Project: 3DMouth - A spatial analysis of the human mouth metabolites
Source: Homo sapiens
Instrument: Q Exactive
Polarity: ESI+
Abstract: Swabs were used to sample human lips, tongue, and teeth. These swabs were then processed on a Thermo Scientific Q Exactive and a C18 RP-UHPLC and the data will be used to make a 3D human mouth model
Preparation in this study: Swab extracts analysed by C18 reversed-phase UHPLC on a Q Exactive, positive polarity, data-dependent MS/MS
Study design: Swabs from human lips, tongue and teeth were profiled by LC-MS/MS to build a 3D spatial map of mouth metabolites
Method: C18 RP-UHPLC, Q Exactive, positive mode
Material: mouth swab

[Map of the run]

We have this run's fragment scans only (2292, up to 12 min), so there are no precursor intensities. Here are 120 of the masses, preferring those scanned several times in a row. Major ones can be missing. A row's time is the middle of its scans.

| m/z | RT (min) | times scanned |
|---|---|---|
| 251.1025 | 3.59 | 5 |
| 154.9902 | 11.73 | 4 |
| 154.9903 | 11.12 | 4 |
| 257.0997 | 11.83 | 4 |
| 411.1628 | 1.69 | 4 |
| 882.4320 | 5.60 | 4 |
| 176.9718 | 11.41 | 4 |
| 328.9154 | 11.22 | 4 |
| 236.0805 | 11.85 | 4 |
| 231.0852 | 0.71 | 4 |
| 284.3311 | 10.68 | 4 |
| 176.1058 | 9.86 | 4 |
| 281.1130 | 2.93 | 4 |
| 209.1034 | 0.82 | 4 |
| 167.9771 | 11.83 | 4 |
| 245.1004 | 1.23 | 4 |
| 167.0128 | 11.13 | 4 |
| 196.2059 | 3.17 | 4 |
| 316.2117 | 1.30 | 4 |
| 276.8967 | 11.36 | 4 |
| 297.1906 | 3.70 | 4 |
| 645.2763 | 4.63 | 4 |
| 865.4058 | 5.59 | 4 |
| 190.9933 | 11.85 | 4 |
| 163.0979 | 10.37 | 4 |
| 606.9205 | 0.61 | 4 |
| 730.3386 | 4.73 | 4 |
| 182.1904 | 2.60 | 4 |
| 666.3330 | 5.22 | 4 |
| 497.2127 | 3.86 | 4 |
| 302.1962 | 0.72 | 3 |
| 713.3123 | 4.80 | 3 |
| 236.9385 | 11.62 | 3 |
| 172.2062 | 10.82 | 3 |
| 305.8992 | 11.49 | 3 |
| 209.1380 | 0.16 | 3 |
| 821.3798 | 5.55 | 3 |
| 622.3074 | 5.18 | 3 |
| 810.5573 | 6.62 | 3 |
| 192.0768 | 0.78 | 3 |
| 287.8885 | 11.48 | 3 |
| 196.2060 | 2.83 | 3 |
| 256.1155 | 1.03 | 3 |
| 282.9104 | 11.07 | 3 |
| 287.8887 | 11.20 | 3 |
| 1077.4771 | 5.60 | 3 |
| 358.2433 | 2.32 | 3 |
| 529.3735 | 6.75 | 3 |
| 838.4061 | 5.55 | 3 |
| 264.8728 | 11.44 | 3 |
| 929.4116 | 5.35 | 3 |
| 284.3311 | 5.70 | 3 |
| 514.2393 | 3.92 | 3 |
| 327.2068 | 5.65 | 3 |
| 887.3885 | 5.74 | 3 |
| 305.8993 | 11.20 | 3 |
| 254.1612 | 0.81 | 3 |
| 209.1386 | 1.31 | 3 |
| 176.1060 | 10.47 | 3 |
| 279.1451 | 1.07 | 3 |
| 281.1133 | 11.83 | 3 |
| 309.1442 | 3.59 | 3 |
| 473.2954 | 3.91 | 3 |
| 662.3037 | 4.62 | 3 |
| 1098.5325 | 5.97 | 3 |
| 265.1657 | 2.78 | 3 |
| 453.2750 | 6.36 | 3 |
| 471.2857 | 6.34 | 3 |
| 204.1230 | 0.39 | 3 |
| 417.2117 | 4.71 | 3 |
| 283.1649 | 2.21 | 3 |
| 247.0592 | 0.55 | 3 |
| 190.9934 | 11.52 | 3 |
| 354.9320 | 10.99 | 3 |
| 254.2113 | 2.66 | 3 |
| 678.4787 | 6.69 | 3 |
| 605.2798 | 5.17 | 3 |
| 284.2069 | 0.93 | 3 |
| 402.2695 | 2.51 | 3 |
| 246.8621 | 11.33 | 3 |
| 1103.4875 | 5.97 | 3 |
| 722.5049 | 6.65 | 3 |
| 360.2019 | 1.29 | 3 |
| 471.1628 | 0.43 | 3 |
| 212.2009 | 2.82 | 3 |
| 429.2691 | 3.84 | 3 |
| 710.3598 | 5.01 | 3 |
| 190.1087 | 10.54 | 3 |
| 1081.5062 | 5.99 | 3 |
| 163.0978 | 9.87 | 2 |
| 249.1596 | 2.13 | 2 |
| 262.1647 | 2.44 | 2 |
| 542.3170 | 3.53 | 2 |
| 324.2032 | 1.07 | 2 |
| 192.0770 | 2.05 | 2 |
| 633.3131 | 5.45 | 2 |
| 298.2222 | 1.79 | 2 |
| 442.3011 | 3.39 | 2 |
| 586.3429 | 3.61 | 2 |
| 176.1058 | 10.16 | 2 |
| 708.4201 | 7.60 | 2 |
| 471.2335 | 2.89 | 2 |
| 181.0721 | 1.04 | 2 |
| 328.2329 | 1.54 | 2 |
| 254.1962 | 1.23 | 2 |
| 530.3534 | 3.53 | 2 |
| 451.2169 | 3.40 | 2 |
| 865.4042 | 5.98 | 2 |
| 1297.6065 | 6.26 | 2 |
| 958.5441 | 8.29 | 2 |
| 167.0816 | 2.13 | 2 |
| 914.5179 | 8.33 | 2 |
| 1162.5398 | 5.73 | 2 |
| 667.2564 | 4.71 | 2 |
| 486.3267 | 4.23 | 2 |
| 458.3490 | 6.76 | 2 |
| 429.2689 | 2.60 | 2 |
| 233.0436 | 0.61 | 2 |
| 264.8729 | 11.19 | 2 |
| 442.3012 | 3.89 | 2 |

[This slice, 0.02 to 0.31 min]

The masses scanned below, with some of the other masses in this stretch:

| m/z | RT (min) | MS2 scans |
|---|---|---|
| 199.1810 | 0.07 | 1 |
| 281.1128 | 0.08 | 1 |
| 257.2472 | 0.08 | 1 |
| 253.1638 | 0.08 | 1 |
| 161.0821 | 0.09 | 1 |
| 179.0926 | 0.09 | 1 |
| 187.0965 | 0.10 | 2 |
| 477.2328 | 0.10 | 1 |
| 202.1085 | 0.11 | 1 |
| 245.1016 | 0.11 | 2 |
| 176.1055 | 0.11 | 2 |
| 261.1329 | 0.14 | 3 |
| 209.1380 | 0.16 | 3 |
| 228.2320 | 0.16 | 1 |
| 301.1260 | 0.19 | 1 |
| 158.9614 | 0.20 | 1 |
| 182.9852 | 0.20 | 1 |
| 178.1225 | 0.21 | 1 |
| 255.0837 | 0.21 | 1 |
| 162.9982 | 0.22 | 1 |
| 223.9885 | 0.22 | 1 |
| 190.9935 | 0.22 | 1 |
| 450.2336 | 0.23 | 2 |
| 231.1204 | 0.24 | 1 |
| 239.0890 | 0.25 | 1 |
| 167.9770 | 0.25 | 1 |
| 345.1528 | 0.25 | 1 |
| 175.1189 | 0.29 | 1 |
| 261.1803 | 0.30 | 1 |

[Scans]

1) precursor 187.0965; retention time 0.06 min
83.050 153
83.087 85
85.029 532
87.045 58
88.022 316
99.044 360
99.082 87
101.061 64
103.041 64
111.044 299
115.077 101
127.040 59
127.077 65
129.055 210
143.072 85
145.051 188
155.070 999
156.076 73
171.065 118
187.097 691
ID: C9H15O4+; most likely C9H14O4 as [M+H]+. No structure assigned.
Ranked candidates for C9H14O4 [M+H]+:
16% 4-(1-methoxyethoxy)-2,5-dimethylfuran-3-one, COC(C)OC1=C(C)OC(C)C1=O
84% other
Peak formulas, by exact mass:
m/z 83.050 C5H7O+
m/z 85.029 C4H5O2+
m/z 87.045 C4H7O2+
m/z 99.044 C5H7O2+ (C4H8O2 lost)
m/z 99.082 C6H11O+ (C3H4O3 lost)
m/z 101.061 C5H9O2+ (C4H6O2 lost)
m/z 111.044 C6H7O2+ (C3H8O2 lost)
m/z 127.040 C6H7O3+ (C3H8O lost)
m/z 127.077 C7H11O2+ (C2H4O2 lost)
m/z 129.055 C6H9O3+ (C3H6O lost)
m/z 171.065 C8H11O4+ (CH4 lost)
m/z 187.097 precursor

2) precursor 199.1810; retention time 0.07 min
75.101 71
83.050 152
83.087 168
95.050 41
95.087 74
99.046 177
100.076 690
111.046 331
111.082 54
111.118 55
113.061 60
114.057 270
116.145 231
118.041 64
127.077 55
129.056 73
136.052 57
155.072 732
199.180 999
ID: Best ion formula, uncertain: C11H23N2O+. This scan alone may not settle the call.

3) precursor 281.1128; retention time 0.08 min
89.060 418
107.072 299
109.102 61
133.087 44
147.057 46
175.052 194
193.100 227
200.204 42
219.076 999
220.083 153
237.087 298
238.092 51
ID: Fragments with one fitting formula: 109.102 C8H13+, 89.060 C4H9O2+. Possible markers: 89.060 (polyethylene glycol unit). No formula scored well. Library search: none.

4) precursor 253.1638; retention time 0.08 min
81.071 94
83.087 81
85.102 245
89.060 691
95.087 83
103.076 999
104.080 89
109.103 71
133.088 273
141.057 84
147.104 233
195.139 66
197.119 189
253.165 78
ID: [M+H]+ of C11H24O6, probably 2,5,8,11,14-Pentaoxahexadecan-16-ol, COCCOCCOCCOCCOCCO. Class: Organooxygen compounds.
Ranked candidates for C11H24O6 [M+H]+:
86% 2,5,8,11,14-Pentaoxahexadecan-16-ol, COCCOCCOCCOCCOCCO
14% other
Peak formulas, by exact mass:
m/z 81.071 C6H9+
m/z 83.087 C6H11+
m/z 85.102 C6H13+
m/z 89.060 C4H9O2+
m/z 95.087 C7H11+
m/z 103.076 C5H11O2+ (piece *CCOCCOC)
m/z 109.103 C8H13+
m/z 253.165 precursor

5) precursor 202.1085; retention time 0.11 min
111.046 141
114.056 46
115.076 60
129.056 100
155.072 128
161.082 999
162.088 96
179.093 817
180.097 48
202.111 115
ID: Ion formula C10H12N5+; adduct and structure open.

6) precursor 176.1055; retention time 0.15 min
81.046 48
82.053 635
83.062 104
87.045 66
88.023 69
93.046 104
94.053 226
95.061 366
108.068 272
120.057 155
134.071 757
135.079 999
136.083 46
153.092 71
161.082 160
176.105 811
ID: Fragments with one fitting formula: 134.071 C7H8N3+, 87.045 C4H7O2+. No formula scored well. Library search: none.

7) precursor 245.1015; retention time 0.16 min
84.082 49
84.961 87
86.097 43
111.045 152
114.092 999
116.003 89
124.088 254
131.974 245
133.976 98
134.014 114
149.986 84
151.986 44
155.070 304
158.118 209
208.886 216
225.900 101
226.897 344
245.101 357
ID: Best ion formula, uncertain: C10H14N4NaO2+. This scan alone may not settle the call.
Peak formulas, by exact mass:
m/z 84.082 C5H10N+
m/z 86.097 C5H12N+
m/z 111.045 C6H7O2+
m/z 114.092 C6H12NO+
m/z 245.101 precursor

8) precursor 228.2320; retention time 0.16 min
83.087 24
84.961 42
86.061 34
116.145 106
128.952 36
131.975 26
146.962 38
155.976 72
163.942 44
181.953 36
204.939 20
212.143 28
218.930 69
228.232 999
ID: Best ion formula, uncertain: C14H30NO+.

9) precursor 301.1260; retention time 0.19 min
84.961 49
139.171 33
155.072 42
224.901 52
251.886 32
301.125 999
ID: Best ion formula, uncertain: C12H22NaO7+. This scan alone may not settle the call.

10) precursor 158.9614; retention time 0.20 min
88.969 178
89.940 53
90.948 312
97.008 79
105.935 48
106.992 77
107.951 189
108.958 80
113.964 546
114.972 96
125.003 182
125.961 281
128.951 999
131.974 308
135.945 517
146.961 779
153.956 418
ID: Likely salt cluster ion.

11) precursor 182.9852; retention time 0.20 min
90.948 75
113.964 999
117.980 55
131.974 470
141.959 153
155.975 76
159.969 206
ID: Likely inorganic or metal-containing ion.

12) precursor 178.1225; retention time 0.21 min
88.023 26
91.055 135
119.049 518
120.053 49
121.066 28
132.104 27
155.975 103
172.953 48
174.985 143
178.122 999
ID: Best ion formula, uncertain: C11H16NO+.
Peak formulas, by exact mass:
m/z 91.055 C7H7+ (C4H9NO lost)
m/z 119.049 C8H7O+ (C3H9N lost)
m/z 178.122 precursor

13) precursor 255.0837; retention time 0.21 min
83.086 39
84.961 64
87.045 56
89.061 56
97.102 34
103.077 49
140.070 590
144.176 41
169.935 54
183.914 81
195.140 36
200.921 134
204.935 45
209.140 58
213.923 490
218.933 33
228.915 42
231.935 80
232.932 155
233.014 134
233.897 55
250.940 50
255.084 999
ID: Best ion formula, uncertain: C10H16NaO6+. Another ion of the same compound would help confirm this. Much of the strong signal is not assigned to this ion.

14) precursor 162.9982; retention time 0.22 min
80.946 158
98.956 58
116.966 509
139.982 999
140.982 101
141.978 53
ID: Likely inorganic or metal-containing ion.

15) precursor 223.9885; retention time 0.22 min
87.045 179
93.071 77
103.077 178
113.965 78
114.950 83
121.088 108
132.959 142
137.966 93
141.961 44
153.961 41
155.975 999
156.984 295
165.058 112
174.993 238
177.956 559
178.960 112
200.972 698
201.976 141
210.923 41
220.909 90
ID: Likely inorganic or metal-containing ion.

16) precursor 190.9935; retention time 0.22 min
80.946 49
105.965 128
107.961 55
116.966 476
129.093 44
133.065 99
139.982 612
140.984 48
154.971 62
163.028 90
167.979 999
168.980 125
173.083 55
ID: Likely inorganic or metal-containing ion.

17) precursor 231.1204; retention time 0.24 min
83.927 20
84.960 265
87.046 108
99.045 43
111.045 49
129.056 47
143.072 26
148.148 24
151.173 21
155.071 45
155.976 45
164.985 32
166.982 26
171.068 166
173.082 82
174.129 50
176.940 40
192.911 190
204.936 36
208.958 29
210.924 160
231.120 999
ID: Best ion formula, uncertain: C9H20NaO5+. This scan alone may not settle the call.

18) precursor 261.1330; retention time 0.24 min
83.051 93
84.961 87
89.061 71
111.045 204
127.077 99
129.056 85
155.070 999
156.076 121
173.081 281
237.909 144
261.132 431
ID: Reads as magnesium adduct ion (MgC12H19N3O2+).

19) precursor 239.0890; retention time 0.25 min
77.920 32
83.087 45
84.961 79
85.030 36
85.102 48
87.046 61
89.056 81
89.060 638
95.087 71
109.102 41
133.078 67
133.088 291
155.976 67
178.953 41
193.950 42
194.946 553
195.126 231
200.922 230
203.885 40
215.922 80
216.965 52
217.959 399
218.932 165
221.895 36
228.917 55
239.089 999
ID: Best ion formula, uncertain: C10H16NaO5+. Another ion of the same compound would help confirm this. Much of the strong signal is not assigned to this ion.

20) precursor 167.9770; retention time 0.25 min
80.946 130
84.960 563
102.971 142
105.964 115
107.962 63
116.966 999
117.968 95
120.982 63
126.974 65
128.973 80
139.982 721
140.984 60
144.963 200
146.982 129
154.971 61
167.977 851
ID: Likely inorganic or metal-containing ion.

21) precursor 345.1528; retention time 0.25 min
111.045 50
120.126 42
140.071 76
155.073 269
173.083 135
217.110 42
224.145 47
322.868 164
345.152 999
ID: Ion formula C14H26NaO8+; adduct and structure open. Another ion of the same compound would help confirm this.

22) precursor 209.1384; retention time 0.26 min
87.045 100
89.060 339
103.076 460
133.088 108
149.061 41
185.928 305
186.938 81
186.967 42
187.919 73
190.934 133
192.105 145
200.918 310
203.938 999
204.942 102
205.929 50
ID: Ion formula C9H21O5+; adduct and structure open. Much of the strong signal is not assigned to this ion.

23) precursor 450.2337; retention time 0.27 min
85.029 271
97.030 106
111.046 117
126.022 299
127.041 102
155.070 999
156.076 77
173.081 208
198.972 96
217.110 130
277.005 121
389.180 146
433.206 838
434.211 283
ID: C20H36NO10+; most likely C20H32O10 as [M+NH4]+. No structure assigned. Class: Carboxylic acids and derivatives.
Ranked candidates for C20H32O10 [M+NH4]+:
49% 1,4,7,14,17,20-hexaoxacyclohexacosane-8,13,21,26-tetrone, O=C1CCCCC(=O)OCCOCCOC(=O)CCCCC(=O)OCCOCCO1
51% other
Peak formulas, by exact mass:
m/z 85.029 C4H5O2+
m/z 173.081 C8H13O4+
m/z 217.110 C13H15NO2+•
m/z 389.180 C18H29O9+ (C2H7NO lost)
m/z 433.206 C20H33O10+ (NH3 lost)

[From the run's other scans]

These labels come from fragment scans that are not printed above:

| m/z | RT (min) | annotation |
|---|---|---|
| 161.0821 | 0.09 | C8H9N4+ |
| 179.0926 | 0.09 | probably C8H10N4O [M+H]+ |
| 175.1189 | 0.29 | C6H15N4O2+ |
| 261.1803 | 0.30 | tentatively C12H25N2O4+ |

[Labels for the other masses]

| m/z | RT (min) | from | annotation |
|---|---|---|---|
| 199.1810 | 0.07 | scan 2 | tentatively C11H23N2O+ |
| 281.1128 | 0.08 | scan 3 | not assigned |
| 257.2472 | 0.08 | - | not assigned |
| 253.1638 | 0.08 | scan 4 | likely 2,5,8,11,14-Pentaoxahexadecan-16-ol, C11H24O6 [M+H]+, usually a lab contaminant |
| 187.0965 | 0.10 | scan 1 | probably C9H14O4 [M+H]+ |
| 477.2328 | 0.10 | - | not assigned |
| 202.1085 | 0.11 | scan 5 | probably C10H12N5+ |
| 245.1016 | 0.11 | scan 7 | tentatively C10H14N4NaO2+ |
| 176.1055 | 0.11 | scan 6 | not assigned |
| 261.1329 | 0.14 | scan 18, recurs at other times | probably a magnesium adduct ion (perhaps background, or a peak's tail) |
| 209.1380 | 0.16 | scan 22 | probably C9H21O5+ (the spectrum may be mixed) |
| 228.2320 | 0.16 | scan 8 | tentatively C14H30NO+ |
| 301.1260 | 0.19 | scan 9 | tentatively C12H22NaO7+ |
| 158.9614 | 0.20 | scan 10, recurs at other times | probably a salt cluster ion (perhaps background, or a peak's tail) |
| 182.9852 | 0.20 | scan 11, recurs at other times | probably an inorganic or metal-containing ion (perhaps background, or a peak's tail) |
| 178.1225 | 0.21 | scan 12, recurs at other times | tentatively C11H16NO+ (perhaps background, or a peak's tail) |
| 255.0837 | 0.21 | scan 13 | tentatively C10H16NaO6+ (the spectrum may be mixed) |
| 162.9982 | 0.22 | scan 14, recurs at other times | probably an inorganic or metal-containing ion (perhaps background, or a peak's tail) |
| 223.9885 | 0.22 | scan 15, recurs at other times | probably an inorganic or metal-containing ion (perhaps background, or a peak's tail) |
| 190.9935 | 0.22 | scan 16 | probably an inorganic or metal-containing ion |
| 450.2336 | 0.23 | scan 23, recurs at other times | probably C20H32O10 [M+NH4]+ (perhaps background, or a peak's tail) |
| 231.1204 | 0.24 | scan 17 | tentatively C9H20NaO5+ |
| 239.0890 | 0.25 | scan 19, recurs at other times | tentatively C10H16NaO5+ (the spectrum may be mixed) (perhaps background, or a peak's tail) |
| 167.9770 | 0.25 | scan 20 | probably an inorganic or metal-containing ion |
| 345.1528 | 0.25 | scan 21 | probably C14H26NaO8+ |